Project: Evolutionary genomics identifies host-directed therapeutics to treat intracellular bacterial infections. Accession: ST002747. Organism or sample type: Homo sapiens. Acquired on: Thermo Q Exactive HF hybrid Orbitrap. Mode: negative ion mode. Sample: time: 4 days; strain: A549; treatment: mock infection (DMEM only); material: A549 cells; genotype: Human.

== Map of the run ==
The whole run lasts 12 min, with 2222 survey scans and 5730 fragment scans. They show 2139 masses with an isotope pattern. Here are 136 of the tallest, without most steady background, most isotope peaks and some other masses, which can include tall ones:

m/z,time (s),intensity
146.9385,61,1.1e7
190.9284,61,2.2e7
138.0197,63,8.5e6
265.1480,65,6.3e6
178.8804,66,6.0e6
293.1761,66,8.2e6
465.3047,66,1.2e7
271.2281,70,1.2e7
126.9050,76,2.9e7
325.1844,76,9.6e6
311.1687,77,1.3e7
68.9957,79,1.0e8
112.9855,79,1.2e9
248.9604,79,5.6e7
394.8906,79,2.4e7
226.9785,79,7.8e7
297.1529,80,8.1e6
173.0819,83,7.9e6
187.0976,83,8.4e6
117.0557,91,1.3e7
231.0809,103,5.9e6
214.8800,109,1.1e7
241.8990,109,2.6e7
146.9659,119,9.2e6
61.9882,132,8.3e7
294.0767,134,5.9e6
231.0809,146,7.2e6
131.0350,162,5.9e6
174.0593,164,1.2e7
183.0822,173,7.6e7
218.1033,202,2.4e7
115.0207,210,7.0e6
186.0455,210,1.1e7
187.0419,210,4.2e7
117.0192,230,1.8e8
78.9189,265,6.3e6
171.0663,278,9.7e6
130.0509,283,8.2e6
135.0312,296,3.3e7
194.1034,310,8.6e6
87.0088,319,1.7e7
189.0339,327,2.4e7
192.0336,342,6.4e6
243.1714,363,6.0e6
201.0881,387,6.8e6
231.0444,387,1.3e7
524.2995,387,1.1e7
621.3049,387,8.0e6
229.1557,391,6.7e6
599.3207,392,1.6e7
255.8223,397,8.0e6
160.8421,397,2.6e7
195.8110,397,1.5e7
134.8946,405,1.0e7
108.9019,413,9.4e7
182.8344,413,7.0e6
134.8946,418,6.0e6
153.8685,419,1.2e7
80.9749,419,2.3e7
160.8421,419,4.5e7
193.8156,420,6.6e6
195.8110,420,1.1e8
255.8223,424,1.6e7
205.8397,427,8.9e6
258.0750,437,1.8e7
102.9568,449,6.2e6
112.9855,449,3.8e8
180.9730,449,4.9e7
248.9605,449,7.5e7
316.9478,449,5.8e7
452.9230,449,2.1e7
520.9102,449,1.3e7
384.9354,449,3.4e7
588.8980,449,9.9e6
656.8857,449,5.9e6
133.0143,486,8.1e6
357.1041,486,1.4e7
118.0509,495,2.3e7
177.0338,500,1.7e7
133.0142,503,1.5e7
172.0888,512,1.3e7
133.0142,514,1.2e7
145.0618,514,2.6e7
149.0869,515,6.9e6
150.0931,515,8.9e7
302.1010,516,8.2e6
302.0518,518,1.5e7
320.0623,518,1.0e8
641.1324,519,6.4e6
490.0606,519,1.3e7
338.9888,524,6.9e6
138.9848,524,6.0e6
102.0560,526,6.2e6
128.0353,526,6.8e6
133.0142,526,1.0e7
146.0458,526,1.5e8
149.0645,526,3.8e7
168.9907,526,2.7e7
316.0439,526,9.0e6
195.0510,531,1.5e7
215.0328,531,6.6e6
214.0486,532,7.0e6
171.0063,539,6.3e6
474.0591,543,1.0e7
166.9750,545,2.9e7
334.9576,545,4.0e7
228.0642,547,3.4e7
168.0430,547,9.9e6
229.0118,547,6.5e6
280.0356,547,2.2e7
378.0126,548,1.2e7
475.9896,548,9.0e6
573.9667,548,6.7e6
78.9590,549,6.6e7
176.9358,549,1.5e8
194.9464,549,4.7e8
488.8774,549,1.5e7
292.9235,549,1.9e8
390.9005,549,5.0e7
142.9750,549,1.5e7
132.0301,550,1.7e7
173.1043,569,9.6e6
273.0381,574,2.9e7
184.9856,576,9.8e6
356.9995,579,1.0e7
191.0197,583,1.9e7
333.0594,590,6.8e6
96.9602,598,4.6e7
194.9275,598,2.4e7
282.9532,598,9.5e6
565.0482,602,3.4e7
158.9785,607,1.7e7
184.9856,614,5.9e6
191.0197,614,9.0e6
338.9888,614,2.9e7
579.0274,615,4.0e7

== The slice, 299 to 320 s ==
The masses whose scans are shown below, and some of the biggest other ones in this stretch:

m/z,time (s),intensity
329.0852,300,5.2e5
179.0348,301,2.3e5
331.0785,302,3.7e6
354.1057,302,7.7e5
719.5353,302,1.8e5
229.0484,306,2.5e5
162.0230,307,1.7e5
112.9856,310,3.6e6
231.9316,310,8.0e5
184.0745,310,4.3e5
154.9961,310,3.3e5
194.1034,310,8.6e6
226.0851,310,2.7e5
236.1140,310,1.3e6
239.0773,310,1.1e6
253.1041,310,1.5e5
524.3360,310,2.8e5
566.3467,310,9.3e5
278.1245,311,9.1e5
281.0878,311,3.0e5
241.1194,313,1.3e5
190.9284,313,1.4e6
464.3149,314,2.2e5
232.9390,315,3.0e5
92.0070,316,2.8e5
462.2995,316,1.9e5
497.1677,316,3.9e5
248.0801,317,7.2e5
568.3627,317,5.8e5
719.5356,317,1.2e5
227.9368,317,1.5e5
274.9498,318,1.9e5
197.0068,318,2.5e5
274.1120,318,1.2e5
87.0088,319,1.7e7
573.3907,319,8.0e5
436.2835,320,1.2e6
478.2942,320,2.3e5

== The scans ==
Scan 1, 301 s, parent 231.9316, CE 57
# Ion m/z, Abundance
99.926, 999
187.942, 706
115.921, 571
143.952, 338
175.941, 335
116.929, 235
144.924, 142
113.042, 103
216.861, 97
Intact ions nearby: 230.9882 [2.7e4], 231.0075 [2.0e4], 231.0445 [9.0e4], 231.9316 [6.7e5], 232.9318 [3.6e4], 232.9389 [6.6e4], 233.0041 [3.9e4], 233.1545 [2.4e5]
Reads as inorganic or metal-containing ion.

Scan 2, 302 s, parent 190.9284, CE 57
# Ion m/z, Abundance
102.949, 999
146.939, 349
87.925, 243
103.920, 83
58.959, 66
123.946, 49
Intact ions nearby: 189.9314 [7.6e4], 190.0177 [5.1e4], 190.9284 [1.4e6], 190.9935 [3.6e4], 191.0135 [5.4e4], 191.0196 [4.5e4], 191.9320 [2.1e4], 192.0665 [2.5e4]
Reads as inorganic or metal-containing ion.

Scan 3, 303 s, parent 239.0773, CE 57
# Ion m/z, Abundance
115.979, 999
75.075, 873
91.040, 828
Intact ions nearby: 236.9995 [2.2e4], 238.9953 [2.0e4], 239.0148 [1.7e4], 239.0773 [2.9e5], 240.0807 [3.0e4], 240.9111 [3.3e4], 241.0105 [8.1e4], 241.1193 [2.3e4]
Best ion formula, uncertain: C8H15O8-.

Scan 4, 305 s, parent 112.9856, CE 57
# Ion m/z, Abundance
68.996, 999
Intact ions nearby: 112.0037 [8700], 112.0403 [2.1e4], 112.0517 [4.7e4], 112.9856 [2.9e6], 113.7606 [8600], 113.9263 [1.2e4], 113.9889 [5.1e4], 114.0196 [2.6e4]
[M-H]- of C2HF3O2; best candidate, uncertain: Trifluoroacetic acid, O=C(O)C(F)(F)F. Class: Carboxylic acids and derivatives. A better scan would help confirm this.
Candidates for C2HF3O2 [M-H]-, with the chance of each:
- Trifluoroacetic acid, O=C(O)C(F)(F)F: 54%
- 2,2-difluoro-2-hydroxyacetyl fluoride, O=C(F)C(O)(F)F: 9%
- difluoromethyl carbonofluoridate, O=C(F)OC(F)F: 4%
- not listed: 33%
Assigned peaks:
- 68.996 = CF3-

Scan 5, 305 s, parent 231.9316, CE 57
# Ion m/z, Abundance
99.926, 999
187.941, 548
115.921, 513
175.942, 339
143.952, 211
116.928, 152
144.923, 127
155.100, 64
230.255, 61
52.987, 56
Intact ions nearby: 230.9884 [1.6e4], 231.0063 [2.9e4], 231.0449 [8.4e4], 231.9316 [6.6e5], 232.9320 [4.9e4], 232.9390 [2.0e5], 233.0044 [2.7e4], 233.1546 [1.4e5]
Reads as inorganic or metal-containing ion.

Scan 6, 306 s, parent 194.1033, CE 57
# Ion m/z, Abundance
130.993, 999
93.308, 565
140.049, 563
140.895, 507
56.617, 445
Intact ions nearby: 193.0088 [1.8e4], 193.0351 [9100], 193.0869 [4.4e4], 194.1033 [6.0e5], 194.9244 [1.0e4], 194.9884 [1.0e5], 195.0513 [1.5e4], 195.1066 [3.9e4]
The ion is C7H16NO5-. Much of the strong signal is not assigned to this ion.

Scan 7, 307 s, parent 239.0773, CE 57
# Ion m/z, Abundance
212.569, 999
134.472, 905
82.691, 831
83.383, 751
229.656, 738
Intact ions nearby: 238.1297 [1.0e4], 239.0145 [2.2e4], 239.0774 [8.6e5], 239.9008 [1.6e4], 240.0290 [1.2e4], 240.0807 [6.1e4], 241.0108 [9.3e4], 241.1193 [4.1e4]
Best ion formula, uncertain: C8H15O8-. A better scan would help confirm this. Much of the strong signal is not assigned to this ion.

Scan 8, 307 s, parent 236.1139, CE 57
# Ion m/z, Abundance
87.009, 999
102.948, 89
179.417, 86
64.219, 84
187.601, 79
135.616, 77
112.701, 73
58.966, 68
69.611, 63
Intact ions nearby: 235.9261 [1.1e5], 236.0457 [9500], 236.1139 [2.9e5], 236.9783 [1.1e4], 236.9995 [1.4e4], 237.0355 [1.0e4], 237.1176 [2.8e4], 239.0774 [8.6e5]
The ion is C9H18NO6-.
Assigned peaks:
- 87.009 = C3H3O3-

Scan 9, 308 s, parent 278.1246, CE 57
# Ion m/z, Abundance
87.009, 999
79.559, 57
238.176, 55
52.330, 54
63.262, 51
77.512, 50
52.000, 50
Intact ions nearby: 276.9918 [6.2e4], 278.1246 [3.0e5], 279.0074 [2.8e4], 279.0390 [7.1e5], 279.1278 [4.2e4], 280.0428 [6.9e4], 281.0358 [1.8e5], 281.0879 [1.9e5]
The ion is C11H20NO7-.
Assigned peaks:
- 87.009 = C3H3O3-

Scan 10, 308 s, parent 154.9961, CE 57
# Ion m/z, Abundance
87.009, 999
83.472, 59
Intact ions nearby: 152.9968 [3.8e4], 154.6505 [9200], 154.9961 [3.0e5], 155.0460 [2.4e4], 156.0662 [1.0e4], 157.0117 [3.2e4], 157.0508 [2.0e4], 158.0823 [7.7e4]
Likely formula C3H4O3 ([M-H+HCOONa]-, ion C4H4NaO5-). Another ion of the same compound would help confirm this.
Assigned peaks:
- 87.009 = C3H3O3-

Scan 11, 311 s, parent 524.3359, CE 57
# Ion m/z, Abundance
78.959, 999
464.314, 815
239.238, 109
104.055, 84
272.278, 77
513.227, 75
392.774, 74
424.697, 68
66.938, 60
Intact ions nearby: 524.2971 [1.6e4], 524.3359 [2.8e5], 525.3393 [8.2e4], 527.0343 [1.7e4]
Likely formula C24H50NO6P ([M+HCOO]-, ion C25H51NO8P-). Class: Glycerophospholipids.
Assigned peaks:
- 78.959 = O3P-
- 239.238 = C16H31O-
- 464.314 = C23H47NO6P-

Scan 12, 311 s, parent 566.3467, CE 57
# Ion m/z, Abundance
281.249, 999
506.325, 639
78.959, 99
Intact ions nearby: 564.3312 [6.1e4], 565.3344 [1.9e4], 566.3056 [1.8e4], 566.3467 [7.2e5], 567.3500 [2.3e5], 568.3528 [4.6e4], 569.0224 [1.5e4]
Level 3: LPC 18:1 | C26H52NO7P | [M+HCOO]-.
Assigned peaks:
- 78.959 = O3P-
- 281.249 = C18H33O2-
- 506.325 = C25H49NO7P-

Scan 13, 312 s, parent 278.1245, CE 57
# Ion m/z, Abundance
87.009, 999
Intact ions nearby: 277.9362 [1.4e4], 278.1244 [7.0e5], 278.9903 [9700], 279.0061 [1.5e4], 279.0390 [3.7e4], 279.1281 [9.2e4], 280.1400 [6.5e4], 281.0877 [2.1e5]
The ion is C11H20NO7-.
Assigned peaks:
- 87.009 = C3H3O3-

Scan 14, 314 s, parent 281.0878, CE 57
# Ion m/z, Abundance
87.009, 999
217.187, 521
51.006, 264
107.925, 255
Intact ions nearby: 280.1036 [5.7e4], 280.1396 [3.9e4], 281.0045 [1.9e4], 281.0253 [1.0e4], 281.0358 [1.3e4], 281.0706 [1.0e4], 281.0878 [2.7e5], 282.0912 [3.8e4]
Best ion formula, uncertain: C10H17O9-. Much of the strong signal is not assigned to this ion.

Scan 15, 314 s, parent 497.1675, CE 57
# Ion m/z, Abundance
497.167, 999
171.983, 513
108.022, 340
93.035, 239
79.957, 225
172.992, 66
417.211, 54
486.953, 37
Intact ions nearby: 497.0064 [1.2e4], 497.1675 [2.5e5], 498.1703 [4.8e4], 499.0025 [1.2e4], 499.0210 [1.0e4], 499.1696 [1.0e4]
Likely formula C24H34O7S2 ([M-H]-, ion C24H33O7S2-). Class: Benzene and substituted derivatives.
Candidates for C24H34O7S2 [M-H]-, with the chance of each:
- 4-dodecyl-2-(4-sulfophenoxy)benzenesulfonic acid, CCCCCCCCCCCCc1ccc(S(=O)(=O)O)c(Oc2ccc(S(=O)(=O)O)cc2)c1: 22%
- 2-dodecyl-4-(4-sulfophenoxy)benzenesulfonic acid, CCCCCCCCCCCCc1cc(Oc2ccc(S(=O)(=O)O)cc2)ccc1S(=O)(=O)O: 7%
- 2-dodecyl-6-(4-sulfophenoxy)benzenesulfonic acid, CCCCCCCCCCCCc1cccc(Oc2ccc(S(=O)(=O)O)cc2)c1S(=O)(=O)O: 7%
- 2-dodecyl-3-(2-sulfophenoxy)benzenesulfonic acid, CCCCCCCCCCCCc1c(Oc2ccccc2S(=O)(=O)O)cccc1S(=O)(=O)O: 5%
- 5-dodecyl-2-(4-sulfophenoxy)benzenesulfonic acid, CCCCCCCCCCCCc1ccc(Oc2ccc(S(=O)(=O)O)cc2)c(S(=O)(=O)O)c1: 4%
- not listed: 55%
Assigned peaks:
- 93.035 = C6H5O-
- 108.022 = C6H4O2-•
- 171.983 = C6H4O4S-•
- 172.992 = C6H5O4S-
- 417.211 = C24H33O4S-
- 497.167 = precursor

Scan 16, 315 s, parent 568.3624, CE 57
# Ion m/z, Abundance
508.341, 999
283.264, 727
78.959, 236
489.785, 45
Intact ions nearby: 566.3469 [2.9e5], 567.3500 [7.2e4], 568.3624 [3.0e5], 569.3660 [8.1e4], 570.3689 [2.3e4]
LPC 18:0, C26H54NO7P, [M+HCOO]-; lysophosphatidylcholine by its class-specific fragments.
Assigned peaks:
- 78.959 = O3P-
- 283.264 = C18H35O2-
- 508.341 = C25H51NO7P-

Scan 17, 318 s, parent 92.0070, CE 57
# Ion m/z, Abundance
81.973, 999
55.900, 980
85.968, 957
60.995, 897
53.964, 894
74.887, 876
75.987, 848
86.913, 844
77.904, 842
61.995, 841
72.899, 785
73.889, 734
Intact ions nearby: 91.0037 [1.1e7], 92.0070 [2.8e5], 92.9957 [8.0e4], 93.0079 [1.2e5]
Reads as inorganic or metal-containing ion.

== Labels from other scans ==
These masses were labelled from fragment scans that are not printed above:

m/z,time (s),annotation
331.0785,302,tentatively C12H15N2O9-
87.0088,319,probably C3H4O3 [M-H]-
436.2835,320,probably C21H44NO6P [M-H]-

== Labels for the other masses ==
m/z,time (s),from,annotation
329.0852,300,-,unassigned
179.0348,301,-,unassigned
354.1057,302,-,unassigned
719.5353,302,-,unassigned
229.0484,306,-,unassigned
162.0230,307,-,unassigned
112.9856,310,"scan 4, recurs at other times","tentatively Trifluoroacetic acid, C2HF3O2 [M-H]-, usually a lab contaminant (perhaps background, or a peak's tail)"
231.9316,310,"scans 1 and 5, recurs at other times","probably an inorganic or metal-containing ion (perhaps background, or a peak's tail)"
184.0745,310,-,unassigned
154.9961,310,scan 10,probably C3H4O3 [M-H+HCOONa]-
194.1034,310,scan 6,probably C7H16NO5- (the spectrum may be mixed)
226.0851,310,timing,probably [M+Cl]- of the molecule that gives 236.1140 (C8H17NO4)
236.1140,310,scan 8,"C9H18NO6-, which with 226.0851 and 253.1041 fits [M+HCOO]- of C8H17NO4"
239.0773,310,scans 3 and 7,tentatively C8H15O8-
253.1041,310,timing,probably [M+NO3]- of the molecule that gives 236.1140 (C8H17NO4)
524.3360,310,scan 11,probably C24H50NO6P [M+HCOO]-
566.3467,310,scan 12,"LPC 18:1, C26H52NO7P [M+HCOO]-"
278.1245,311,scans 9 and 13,C11H20NO7-
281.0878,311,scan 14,tentatively C10H17O9- (the spectrum may be mixed)
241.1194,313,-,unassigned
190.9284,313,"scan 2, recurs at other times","probably an inorganic or metal-containing ion (perhaps background, or a peak's tail)"
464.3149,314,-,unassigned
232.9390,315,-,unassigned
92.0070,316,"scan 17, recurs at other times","probably an inorganic or metal-containing ion (perhaps background, or a peak's tail)"
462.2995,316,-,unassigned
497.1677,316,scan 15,probably C24H34O7S2 [M-H]-
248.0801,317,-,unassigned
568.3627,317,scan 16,"LPC 18:0, C26H54NO7P [M+HCOO]-"
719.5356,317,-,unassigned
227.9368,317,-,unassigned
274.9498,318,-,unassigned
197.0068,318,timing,probably [2M+Na-2H]- of the molecule that gives 87.0088 (C3H4O3)
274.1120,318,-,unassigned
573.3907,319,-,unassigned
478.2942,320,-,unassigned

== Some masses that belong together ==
- At 310 s, 3 masses probably come from one molecule, C8H17NO4: 236.1140 [M+HCOO]-, 226.0851 [M+Cl]- and 253.1041 [M+NO3]-.
- At 319 s, 2 masses probably come from one molecule, C3H4O3: 87.0088 [M-H]- and 197.0068 [2M+Na-2H]-.